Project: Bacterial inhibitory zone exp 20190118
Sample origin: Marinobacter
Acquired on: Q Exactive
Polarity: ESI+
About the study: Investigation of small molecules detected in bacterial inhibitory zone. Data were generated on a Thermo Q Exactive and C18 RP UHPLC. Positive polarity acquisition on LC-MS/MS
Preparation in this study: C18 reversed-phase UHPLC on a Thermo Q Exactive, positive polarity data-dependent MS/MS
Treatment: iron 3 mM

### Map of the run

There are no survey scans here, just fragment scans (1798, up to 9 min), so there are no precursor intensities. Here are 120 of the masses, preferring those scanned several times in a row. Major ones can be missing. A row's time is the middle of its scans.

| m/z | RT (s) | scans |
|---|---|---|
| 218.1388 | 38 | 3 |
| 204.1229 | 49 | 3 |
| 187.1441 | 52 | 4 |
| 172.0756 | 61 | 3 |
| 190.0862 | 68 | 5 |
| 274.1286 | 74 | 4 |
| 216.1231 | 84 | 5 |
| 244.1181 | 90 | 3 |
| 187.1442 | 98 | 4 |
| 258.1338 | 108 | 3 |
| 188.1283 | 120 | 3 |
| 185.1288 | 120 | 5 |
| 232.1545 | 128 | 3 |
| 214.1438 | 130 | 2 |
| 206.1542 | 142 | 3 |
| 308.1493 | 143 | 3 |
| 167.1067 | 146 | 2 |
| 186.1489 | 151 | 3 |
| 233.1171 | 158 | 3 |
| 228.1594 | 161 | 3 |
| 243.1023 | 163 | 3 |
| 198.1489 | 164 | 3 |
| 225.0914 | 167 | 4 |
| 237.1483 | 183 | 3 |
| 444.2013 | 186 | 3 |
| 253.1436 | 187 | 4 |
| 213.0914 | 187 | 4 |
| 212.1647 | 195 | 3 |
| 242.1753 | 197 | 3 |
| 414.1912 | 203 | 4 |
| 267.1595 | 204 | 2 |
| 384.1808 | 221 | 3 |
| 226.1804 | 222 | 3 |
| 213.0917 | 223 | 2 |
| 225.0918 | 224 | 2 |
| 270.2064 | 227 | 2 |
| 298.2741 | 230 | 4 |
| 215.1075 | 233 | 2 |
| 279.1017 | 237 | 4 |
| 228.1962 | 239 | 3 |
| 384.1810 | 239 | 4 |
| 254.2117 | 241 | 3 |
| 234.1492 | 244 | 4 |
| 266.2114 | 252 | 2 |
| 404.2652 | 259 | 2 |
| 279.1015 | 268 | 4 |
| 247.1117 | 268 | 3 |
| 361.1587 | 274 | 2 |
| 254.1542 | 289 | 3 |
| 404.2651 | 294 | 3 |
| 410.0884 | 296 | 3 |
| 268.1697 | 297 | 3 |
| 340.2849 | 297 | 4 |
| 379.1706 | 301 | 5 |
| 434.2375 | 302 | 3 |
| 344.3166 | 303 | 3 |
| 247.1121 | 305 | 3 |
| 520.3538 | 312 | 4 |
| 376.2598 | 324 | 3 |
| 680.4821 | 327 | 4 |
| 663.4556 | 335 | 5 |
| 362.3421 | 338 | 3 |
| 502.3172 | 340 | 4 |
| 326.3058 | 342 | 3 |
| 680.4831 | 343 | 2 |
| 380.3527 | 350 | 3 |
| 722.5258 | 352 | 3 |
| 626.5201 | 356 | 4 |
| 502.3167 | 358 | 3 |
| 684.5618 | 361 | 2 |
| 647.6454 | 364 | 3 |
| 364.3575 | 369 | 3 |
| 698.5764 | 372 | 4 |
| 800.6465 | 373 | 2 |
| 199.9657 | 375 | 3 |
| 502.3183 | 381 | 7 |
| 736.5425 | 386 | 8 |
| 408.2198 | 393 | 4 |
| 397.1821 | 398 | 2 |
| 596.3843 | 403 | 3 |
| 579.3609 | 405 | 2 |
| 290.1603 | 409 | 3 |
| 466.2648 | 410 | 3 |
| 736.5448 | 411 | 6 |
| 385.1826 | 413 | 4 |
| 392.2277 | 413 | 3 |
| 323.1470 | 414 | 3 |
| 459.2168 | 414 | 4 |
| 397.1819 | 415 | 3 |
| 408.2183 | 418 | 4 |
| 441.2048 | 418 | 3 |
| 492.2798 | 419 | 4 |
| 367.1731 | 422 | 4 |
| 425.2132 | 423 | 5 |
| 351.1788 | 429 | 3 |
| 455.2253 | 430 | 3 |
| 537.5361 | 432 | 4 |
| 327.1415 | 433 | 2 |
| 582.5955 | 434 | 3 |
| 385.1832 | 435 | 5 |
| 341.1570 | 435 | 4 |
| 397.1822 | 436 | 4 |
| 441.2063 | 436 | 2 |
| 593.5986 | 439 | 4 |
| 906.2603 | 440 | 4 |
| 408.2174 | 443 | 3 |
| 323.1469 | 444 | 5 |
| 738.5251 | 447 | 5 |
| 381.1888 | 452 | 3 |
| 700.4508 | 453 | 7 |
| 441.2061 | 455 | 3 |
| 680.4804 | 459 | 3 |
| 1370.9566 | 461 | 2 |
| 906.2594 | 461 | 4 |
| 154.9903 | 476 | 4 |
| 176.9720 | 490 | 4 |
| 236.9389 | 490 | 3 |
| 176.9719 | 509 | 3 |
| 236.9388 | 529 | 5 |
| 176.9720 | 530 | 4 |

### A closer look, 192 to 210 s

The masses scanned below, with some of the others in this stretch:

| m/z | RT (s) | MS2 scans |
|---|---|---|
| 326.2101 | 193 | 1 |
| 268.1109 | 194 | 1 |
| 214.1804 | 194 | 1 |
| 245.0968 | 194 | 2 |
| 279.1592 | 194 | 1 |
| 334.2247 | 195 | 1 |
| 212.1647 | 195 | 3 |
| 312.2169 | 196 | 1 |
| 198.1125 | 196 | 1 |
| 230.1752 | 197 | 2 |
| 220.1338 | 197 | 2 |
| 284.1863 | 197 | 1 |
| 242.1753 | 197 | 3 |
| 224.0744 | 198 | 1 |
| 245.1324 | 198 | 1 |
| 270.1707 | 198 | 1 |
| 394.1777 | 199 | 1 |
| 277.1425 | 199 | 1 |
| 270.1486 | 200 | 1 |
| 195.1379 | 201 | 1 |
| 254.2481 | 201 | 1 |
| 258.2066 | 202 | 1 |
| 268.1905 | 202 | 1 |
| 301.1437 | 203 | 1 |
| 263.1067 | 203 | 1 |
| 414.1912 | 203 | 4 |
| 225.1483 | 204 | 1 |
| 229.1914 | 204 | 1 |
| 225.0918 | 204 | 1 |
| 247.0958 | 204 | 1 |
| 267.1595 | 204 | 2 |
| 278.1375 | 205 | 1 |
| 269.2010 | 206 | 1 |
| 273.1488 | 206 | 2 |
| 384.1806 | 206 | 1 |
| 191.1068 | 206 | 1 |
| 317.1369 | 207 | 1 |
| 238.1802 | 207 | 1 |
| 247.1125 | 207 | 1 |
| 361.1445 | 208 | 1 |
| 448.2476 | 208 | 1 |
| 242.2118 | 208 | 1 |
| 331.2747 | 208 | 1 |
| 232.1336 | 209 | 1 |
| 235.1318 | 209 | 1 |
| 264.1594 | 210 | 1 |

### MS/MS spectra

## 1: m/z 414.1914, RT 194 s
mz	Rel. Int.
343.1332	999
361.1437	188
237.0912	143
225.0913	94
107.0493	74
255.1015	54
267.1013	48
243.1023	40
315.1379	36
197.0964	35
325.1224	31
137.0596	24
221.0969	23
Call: Tentatively OCc1cc(CO)c(O)c(Cc2cc(Cc3cccc(CO)c3O)ccc2O)c1 or a related isomer (C23H24O6, [M+NH4]+). Estimated probability 0.51.
Peak formulas, by exact mass:
  107.0493 C7H7O+
  225.0913 C15H13O2+
  237.0912 C16H13O2+
  255.1015 C16H15O3+
  267.1013 C17H15O3+
  343.1332 C23H19O3+
  361.1437 C23H21O4+

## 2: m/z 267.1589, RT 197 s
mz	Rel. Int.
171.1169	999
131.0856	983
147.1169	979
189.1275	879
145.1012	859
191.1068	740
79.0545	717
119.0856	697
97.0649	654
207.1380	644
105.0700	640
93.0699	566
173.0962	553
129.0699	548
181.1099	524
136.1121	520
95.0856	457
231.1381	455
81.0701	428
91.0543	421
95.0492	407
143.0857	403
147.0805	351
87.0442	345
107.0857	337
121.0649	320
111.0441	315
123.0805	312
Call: Tentative composition C15H23O4+. Estimated probability 0.80.
Peak formulas, by exact mass:
  79.0545 C6H7+
  81.0701 C6H9+
  87.0442 C4H7O2+
  91.0543 C7H7+
  93.0699 C7H9+
  95.0492 C6H7O+
  95.0856 C7H11+
  97.0649 C6H9O+
  105.0700 C8H9+
  107.0857 C8H11+
  111.0441 C6H7O2+
  119.0856 C9H11+
  121.0649 C8H9O+
  129.0699 C10H9+
  131.0856 C10H11+
  143.0857 C11H11+
  145.1012 C11H13+
  147.0805 C10H11O+
  147.1169 C11H15+
  171.1169 C13H15+
  173.0962 C12H13O+
  189.1275 C13H17O+
  191.1068 C12H15O2+
  207.1380 C13H19O2+
  231.1381 C15H19O2+

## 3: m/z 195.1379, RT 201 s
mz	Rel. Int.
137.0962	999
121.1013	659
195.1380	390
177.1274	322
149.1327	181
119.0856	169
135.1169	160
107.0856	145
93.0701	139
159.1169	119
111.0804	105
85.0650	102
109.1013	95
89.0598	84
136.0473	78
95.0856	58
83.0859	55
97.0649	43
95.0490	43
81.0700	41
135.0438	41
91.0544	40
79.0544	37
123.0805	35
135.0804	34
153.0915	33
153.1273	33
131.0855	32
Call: Ion formula C12H19O2+; adduct and structure open. Estimated probability 1.00.
Peak formulas, by exact mass:
  81.0700 C6H9+
  83.0859 C6H11+
  85.0650 C5H9O+
  91.0544 C7H7+
  93.0701 C7H9+
  95.0490 C6H7O+
  95.0856 C7H11+
  97.0649 C6H9O+
  107.0856 C8H11+
  109.1013 C8H13+
  111.0804 C7H11O+
  119.0856 C9H11+
  121.1013 C9H13+
  135.1169 C10H15+
  137.0962 C9H13O+
  149.1327 C11H17+
  159.1169 C12H15+
  177.1274 C12H17O+
  195.1380 precursor

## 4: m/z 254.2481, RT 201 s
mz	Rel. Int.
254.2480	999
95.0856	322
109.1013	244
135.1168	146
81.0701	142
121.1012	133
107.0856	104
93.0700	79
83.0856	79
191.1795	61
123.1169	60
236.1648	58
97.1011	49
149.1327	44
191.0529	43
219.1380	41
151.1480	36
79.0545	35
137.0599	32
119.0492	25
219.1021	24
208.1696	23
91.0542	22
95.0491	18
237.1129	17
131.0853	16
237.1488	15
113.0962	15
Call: Ion formula C16H32NO+; adduct and structure open. Estimated probability 0.99.
Peak formulas, by exact mass:
  79.0545 C6H7+
  81.0701 C6H9+
  83.0856 C6H11+
  91.0542 C7H7+
  93.0700 C7H9+
  95.0491 C6H7O+
  95.0856 C7H11+
  97.1011 C7H13+
  107.0856 C8H11+
  109.1013 C8H13+
  113.0962 C7H13O+
  121.1012 C9H13+
  123.1169 C9H15+
  135.1168 C10H15+
  151.1480 C11H19+
  191.1795 C14H23+
  254.2480 precursor
Ranked candidates for C16H28O [M+NH4]+:
  3-methoxy-3,7,11-trimethyldodeca-1,6,10-triene, C=CC(C)(CCC=C(C)CCC=C(C)C)OC 0.19
  1-methoxy-3,7,11-trimethyldodeca-2,6,10-triene, COCC=C(C)CCC=C(C)CCC=C(C)C 0.05
  other 0.76

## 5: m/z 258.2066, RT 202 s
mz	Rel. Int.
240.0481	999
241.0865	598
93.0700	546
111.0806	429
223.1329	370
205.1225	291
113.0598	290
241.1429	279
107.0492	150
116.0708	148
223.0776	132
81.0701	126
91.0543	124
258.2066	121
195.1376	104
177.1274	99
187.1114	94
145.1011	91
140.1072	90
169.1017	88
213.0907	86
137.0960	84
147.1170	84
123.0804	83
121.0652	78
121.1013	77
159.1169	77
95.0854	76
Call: Tentative composition C14H28NO3+. Some main peaks are unassigned, so the spectrum may be mixed.

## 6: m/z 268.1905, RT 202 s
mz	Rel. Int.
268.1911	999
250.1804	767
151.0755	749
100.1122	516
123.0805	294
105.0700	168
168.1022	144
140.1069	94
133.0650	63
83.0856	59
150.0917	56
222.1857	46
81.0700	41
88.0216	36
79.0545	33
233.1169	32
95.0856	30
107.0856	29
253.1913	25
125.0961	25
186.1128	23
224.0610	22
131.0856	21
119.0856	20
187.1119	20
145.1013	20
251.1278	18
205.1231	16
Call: C15H26NO3+; most likely C15H25NO3 as [M+H]+. No structure assigned. Estimated probability 0.87.
Peak formulas, by exact mass:
  79.0545 C6H7+
  81.0700 C6H9+
  83.0856 C6H11+
  100.1122 C6H14N+
  105.0700 C8H9+
  133.0650 C9H9O+
  140.1069 C8H14NO+
  150.0917 C9H12NO+
  151.0755 C9H11O2+
  168.1022 C9H14NO2+
  222.1857 C14H24NO+
  250.1804 C15H24NO2+
  268.1911 precursor

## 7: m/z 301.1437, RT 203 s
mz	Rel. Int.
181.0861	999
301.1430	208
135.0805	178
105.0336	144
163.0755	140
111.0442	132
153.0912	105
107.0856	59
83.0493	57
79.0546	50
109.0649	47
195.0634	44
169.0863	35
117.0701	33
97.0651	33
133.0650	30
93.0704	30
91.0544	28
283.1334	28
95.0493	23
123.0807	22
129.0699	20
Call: Tentative composition C18H21O4+. Estimated probability 0.72.
Peak formulas, by exact mass:
  79.0546 C6H7+
  83.0493 C5H7O+
  105.0336 C7H5O+
  107.0856 C8H11+
  109.0649 C7H9O+
  111.0442 C6H7O2+
  135.0805 C9H11O+
  153.0912 C9H13O2+
  163.0755 C10H11O2+
  181.0861 C10H13O3+
  301.1430 precursor

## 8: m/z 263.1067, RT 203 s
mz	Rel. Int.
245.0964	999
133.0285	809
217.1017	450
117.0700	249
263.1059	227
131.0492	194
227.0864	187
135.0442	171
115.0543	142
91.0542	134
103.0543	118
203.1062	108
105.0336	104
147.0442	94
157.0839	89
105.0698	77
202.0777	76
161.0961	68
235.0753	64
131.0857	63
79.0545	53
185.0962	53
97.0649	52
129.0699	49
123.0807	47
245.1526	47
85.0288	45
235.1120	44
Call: Ion formula C18H15O2+; adduct and structure open. Estimated probability 1.00.
Peak formulas, by exact mass:
  79.0545 C6H7+
  85.0288 C4H5O2+
  91.0542 C7H7+
  97.0649 C6H9O+
  103.0543 C8H7+
  105.0336 C7H5O+
  105.0698 C8H9+
  115.0543 C9H7+
  117.0700 C9H9+
  129.0699 C10H9+
  131.0492 C9H7O+
  131.0857 C10H11+
  133.0285 C8H5O2+
  135.0442 C8H7O2+
  147.0442 C9H7O2+
  217.1017 C17H13+
  227.0864 C18H11+
  235.0753 C16H11O2+
  235.1120 C17H15O+
  245.0964 C18H13O+
  263.1059 precursor

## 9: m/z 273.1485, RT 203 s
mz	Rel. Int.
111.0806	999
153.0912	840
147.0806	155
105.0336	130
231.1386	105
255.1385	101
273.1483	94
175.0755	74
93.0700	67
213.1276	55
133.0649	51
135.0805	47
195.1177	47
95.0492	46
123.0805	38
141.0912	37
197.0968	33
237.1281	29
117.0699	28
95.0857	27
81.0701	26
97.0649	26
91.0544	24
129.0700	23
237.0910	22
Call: Ion formula C17H21O3+; adduct and structure open. Estimated probability 1.00. Class: Organooxygen compounds.
Peak formulas, by exact mass:
  93.0700 C7H9+
  95.0492 C6H7O+
  105.0336 C7H5O+
  111.0806 C7H11O+
  133.0649 C9H9O+
  135.0805 C9H11O+
  147.0806 C10H11O+
  153.0912 C9H13O2+
  175.0755 C11H11O2+
  195.1177 C15H15+
  213.1276 C15H17O+
  231.1386 C15H19O2+
  255.1385 C17H19O2+
  273.1483 precursor

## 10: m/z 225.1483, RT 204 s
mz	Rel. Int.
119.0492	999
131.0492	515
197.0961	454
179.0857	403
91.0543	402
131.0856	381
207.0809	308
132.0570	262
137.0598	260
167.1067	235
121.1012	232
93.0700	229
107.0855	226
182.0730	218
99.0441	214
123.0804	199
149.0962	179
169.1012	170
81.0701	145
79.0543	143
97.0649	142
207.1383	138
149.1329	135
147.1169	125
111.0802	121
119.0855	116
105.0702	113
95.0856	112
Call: Ion formula C13H21O3+; adduct and structure open. Estimated probability 0.98.
Peak formulas, by exact mass:
  79.0543 C6H7+
  81.0701 C6H9+
  91.0543 C7H7+
  93.0700 C7H9+
  95.0856 C7H11+
  97.0649 C6H9O+
  99.0441 C5H7O2+
  105.0702 C8H9+
  107.0855 C8H11+
  111.0802 C7H11O+
  119.0492 C8H7O+
  119.0855 C9H11+
  121.1012 C9H13+
  131.0856 C10H11+
  137.0598 C8H9O2+
  147.1169 C11H15+
  149.0962 C10H13O+
  149.1329 C11H17+
  167.1067 C10H15O2+
  207.1383 C13H19O2+

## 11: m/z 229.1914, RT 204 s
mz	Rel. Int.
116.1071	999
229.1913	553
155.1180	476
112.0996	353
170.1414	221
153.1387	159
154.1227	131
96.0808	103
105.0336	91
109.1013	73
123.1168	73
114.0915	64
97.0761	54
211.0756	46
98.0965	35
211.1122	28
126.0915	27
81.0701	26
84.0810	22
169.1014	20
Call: Ion formula C12H25N2O2+; adduct and structure open. Estimated probability 0.95.
Peak formulas, by exact mass:
  96.0808 C6H10N+
  97.0761 C5H9N2+
  105.0336 C7H5O+
  109.1013 C8H13+
  114.0915 C6H12NO+
  116.1071 C6H14NO+
  123.1168 C9H15+
  153.1387 C9H17N2+
  154.1227 C9H16NO+
  155.1180 C8H15N2O+
  229.1913 precursor

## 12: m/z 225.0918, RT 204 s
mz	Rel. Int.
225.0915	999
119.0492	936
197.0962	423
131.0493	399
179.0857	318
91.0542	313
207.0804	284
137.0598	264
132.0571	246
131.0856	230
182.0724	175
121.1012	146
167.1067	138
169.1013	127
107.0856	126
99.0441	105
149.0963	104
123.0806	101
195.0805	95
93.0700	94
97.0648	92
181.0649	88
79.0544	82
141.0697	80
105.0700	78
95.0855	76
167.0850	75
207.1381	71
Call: Ion formula C15H13O2+; adduct and structure open. Estimated probability 0.92.
Peak formulas, by exact mass:
  79.0544 C6H7+
  91.0542 C7H7+
  93.0700 C7H9+
  99.0441 C5H7O2+
  105.0700 C8H9+
  119.0492 C8H7O+
  131.0493 C9H7O+
  132.0571 C9H8O+•
  137.0598 C8H9O2+
  141.0697 C11H9+
  167.0850 C13H11+
  169.1013 C13H13+
  179.0857 C14H11+
  181.0649 C13H9O+
  182.0724 C13H10O+•
  195.0805 C14H11O+
  197.0962 C14H13O+
  207.0804 C15H11O+
  225.0915 precursor

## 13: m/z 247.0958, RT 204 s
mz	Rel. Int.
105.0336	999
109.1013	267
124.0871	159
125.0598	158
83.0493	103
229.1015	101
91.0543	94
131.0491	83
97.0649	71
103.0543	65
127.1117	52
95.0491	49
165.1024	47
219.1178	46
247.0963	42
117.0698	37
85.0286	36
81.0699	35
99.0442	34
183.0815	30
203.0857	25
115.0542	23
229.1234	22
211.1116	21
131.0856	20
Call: C14H15O4+; most likely C14H14O4 as [M+H]+. No structure assigned. Estimated probability 0.74.
Peak formulas, by exact mass:
  83.0493 C5H7O+
  91.0543 C7H7+
  95.0491 C6H7O+
  97.0649 C6H9O+
  103.0543 C8H7+
  105.0336 C7H5O+
  125.0598 C7H9O2+
  131.0491 C9H7O+
  247.0963 precursor

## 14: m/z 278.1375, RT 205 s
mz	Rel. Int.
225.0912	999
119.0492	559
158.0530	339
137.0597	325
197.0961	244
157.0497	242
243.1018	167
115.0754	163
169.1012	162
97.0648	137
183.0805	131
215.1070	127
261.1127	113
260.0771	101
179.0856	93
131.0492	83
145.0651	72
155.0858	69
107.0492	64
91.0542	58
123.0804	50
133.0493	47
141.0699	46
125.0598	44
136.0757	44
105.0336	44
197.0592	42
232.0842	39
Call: Tentative composition C15H20NO4+. Estimated probability 0.54.
Peak formulas, by exact mass:
  91.0542 C7H7+
  97.0648 C6H9O+
  105.0336 C7H5O+
  107.0492 C7H7O+
  115.0754 C6H11O2+
  119.0492 C8H7O+
  125.0598 C7H9O2+
  131.0492 C9H7O+
  133.0493 C5H9O4+
  136.0757 C8H10NO+
  137.0597 C8H9O2+
  141.0699 C11H9+
  145.0651 C10H9O+
  155.0858 C12H11+
  157.0497 C7H9O4+
  169.1012 C13H13+
  179.0856 C14H11+
  183.0805 C13H11O+
  197.0592 C13H9O2+
  197.0961 C14H13O+
  215.1070 C14H15O2+
  225.0912 C15H13O2+
  243.1018 C15H15O3+
  261.1127 C15H17O4+

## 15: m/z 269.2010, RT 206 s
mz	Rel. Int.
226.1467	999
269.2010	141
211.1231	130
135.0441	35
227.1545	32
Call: C18H25N2+; most likely C18H24N2 as [M+H]+. No structure assigned. Estimated probability 1.00.
Peak formulas, by exact mass:
  211.1231 C14H15N2+
  226.1467 C15H18N2+•
  269.2010 precursor
Ranked candidates for C18H24N2 [M+H]+:
  4-N-phenyl-1-N,4-N-di(propan-2-yl)benzene-1,4-diamine, CC(C)Nc1ccc(N(c2ccccc2)C(C)C)cc1 0.22
  N-propan-2-yl-4-[4-(propan-2-ylamino)phenyl]aniline, CC(C)Nc1ccc(-c2ccc(NC(C)C)cc2)cc1 0.03
  other 0.75

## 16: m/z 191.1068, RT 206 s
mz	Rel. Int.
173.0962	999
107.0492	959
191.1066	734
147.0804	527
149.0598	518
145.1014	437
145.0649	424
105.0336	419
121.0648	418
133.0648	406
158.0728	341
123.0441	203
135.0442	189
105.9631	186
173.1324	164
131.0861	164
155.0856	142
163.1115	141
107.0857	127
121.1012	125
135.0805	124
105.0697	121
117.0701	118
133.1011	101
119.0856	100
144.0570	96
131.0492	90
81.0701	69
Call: Ion formula C12H15O2+; adduct and structure open. Estimated probability 1.00.
Peak formulas, by exact mass:
  81.0701 C6H9+
  105.0336 C7H5O+
  105.0697 C8H9+
  107.0492 C7H7O+
  107.0857 C8H11+
  117.0701 C9H9+
  119.0856 C9H11+
  121.0648 C8H9O+
  121.1012 C9H13+
  123.0441 C7H7O2+
  131.0492 C9H7O+
  131.0861 C10H11+
  133.0648 C9H9O+
  133.1011 C10H13+
  135.0442 C8H7O2+
  135.0805 C9H11O+
  145.0649 C10H9O+
  145.1014 C11H13+
  147.0804 C10H11O+
  149.0598 C9H9O2+
  155.0856 C12H11+
  158.0728 C11H10O+•
  163.1115 C11H15O+
  173.0962 C12H13O+
  191.1066 precursor

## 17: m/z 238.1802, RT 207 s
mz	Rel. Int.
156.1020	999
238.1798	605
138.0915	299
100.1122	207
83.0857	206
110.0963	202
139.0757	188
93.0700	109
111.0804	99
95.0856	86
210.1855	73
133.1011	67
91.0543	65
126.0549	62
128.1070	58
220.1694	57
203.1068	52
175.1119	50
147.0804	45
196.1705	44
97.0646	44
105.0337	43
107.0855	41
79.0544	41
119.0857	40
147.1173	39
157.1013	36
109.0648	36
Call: Ion formula C14H24NO2+; adduct and structure open. Estimated probability 0.99.
Peak formulas, by exact mass:
  79.0544 C6H7+
  83.0857 C6H11+
  91.0543 C7H7+
  93.0700 C7H9+
  95.0856 C7H11+
  97.0646 C6H9O+
  100.1122 C6H14N+
  105.0337 C7H5O+
  107.0855 C8H11+
  110.0963 C7H12N+
  111.0804 C7H11O+
  126.0549 C6H8NO2+
  128.1070 C7H14NO+
  133.1011 C10H13+
  138.0915 C8H12NO+
  139.0757 C8H11O2+
  156.1020 C8H14NO2+
  175.1119 C12H15O+
  196.1705 C12H22NO+
  210.1855 C13H24NO+
  220.1694 C14H22NO+
  238.1798 precursor

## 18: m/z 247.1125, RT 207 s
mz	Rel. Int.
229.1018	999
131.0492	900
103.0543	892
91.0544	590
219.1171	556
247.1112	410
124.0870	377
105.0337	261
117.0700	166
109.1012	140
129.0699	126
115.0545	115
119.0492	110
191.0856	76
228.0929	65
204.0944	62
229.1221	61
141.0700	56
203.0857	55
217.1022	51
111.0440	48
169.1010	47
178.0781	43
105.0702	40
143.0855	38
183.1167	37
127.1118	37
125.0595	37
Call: Ion formula C18H15O+; adduct and structure open. Estimated probability 1.00.
Peak formulas, by exact mass:
  91.0544 C7H7+
  103.0543 C8H7+
  105.0337 C7H5O+
  115.0545 C9H7+
  117.0700 C9H9+
  119.0492 C8H7O+
  129.0699 C10H9+
  131.0492 C9H7O+
  141.0700 C11H9+
  191.0856 C15H11+
  203.0857 C16H11+
  217.1022 C17H13+
  219.1171 C17H15+
  229.1018 C18H13+
  247.1112 precursor

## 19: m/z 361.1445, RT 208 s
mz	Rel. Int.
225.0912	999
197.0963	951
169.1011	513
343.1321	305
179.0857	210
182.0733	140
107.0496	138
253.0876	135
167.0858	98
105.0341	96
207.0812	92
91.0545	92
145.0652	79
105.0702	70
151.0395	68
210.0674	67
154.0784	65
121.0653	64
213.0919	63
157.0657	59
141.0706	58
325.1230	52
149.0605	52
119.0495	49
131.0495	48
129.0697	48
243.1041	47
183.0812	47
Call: This mass peaks at the same time as that of scan 1, and together they fit one molecule, C23H24O6, as [M+NH4]+ there and [M+H-2H2O]+ here. The ion is then C23H21O4+.
Peak formulas, by exact mass:
  91.0545 C7H7+
  105.0341 C7H5O+
  105.0702 C8H9+
  107.0496 C7H7O+
  119.0495 C8H7O+
  121.0653 C8H9O+
  129.0697 C10H9+
  131.0495 C9H7O+
  141.0706 C11H9+
  145.0652 C10H9O+
  149.0605 C9H9O2+
  151.0395 C8H7O3+
  157.0657 C11H9O+
  167.0858 C13H11+
  169.1011 C13H13+
  179.0857 C14H11+
  182.0733 C13H10O+•
  183.0812 C13H11O+
  197.0963 C14H13O+
  207.0812 C15H11O+
  213.0919 C14H13O2+
  225.0912 C15H13O2+
  325.1230 C23H17O2+
  343.1321 C23H19O3+

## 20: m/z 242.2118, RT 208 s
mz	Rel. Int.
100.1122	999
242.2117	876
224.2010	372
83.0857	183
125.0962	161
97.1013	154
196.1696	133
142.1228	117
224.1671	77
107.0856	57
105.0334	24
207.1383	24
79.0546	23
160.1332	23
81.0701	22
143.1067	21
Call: C14H28NO2+; most likely C14H27NO2 as [M+H]+. No structure assigned. Estimated probability 0.93.
Peak formulas, by exact mass:
  83.0857 C6H11+
  97.1013 C7H13+
  100.1122 C6H14N+
  107.0856 C8H11+
  125.0962 C8H13O+
  142.1228 C8H16NO+
  196.1696 C12H22NO+
  224.2010 C14H26NO+
  242.2117 precursor
Ranked candidates for C14H27NO2 [M+H]+:
  O=C(CCCCCCCO)NC1CCCCC1 (in silico) 0.15
  other 0.85

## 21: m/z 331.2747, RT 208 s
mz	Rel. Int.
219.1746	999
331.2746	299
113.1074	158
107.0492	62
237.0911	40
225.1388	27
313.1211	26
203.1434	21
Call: C21H35N2O+; most likely C21H34N2O as [M+H]+. No structure assigned. Estimated probability 0.71.
Peak formulas, by exact mass:
  107.0492 C7H7O+
  113.1074 C6H13N2+
  219.1746 C15H23O+
  331.2746 precursor

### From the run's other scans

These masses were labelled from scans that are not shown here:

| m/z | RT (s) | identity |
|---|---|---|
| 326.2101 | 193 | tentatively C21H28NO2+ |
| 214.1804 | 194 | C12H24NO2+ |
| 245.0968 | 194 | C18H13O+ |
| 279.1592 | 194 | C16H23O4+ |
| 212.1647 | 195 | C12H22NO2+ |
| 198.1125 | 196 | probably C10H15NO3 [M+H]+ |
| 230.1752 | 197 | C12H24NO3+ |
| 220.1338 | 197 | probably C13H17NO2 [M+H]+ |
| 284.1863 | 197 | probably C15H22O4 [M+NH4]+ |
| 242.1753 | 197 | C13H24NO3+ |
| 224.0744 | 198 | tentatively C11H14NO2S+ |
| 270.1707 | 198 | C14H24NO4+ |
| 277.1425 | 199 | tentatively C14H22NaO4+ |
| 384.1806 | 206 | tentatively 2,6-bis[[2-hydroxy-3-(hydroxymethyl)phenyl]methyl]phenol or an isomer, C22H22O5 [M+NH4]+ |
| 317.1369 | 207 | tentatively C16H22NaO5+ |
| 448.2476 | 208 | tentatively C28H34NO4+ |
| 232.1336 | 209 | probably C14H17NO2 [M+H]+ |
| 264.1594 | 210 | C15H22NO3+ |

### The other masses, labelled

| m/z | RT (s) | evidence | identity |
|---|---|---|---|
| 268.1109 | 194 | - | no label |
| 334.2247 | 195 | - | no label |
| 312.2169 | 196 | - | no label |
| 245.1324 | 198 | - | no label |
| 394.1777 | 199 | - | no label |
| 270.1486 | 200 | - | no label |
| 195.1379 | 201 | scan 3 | C12H19O2+ |
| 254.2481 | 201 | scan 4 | C16H32NO+ |
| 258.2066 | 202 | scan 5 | tentatively C14H28NO3+ (the spectrum may be mixed) |
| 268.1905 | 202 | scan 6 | probably C15H25NO3 [M+H]+ |
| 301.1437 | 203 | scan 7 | tentatively C18H21O4+ |
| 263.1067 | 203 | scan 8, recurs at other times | C18H15O2+ (perhaps background, or a peak's tail) |
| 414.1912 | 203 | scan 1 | tentatively OCc1cc(CO)c(O)c(Cc2cc(Cc3cccc(CO)c3O)ccc2O)c1 or an isomer, C23H24O6 [M+NH4]+ |
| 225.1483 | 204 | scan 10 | C13H21O3+ |
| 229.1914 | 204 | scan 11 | C12H25N2O2+ |
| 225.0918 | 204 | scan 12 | C15H13O2+ |
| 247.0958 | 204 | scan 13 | probably C14H14O4 [M+H]+ |
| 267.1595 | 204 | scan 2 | tentatively C15H23O4+ |
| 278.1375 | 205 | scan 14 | tentatively C15H20NO4+ |
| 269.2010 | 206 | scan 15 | probably C18H24N2 [M+H]+ |
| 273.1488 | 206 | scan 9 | C17H21O3+ |
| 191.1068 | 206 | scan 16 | C12H15O2+ |
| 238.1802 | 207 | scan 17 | C14H24NO2+ |
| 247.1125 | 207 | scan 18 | C18H15O+ |
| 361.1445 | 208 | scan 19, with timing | probably [M+H-2H2O]+ of the molecule that gives 414.1912 (C23H24O6) |
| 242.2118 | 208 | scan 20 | probably C14H27NO2 [M+H]+ |
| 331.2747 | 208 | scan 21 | probably C21H34N2O [M+H]+ |
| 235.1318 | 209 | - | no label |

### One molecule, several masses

- At 203 s, 2 masses probably come from one molecule, tentatively OCc1cc(CO)c(O)c(Cc2cc(Cc3cccc(CO)c3O)ccc2O)c1 or an isomer (C23H24O6): 414.1912 [M+NH4]+ and 361.1445 [M+H-2H2O]+.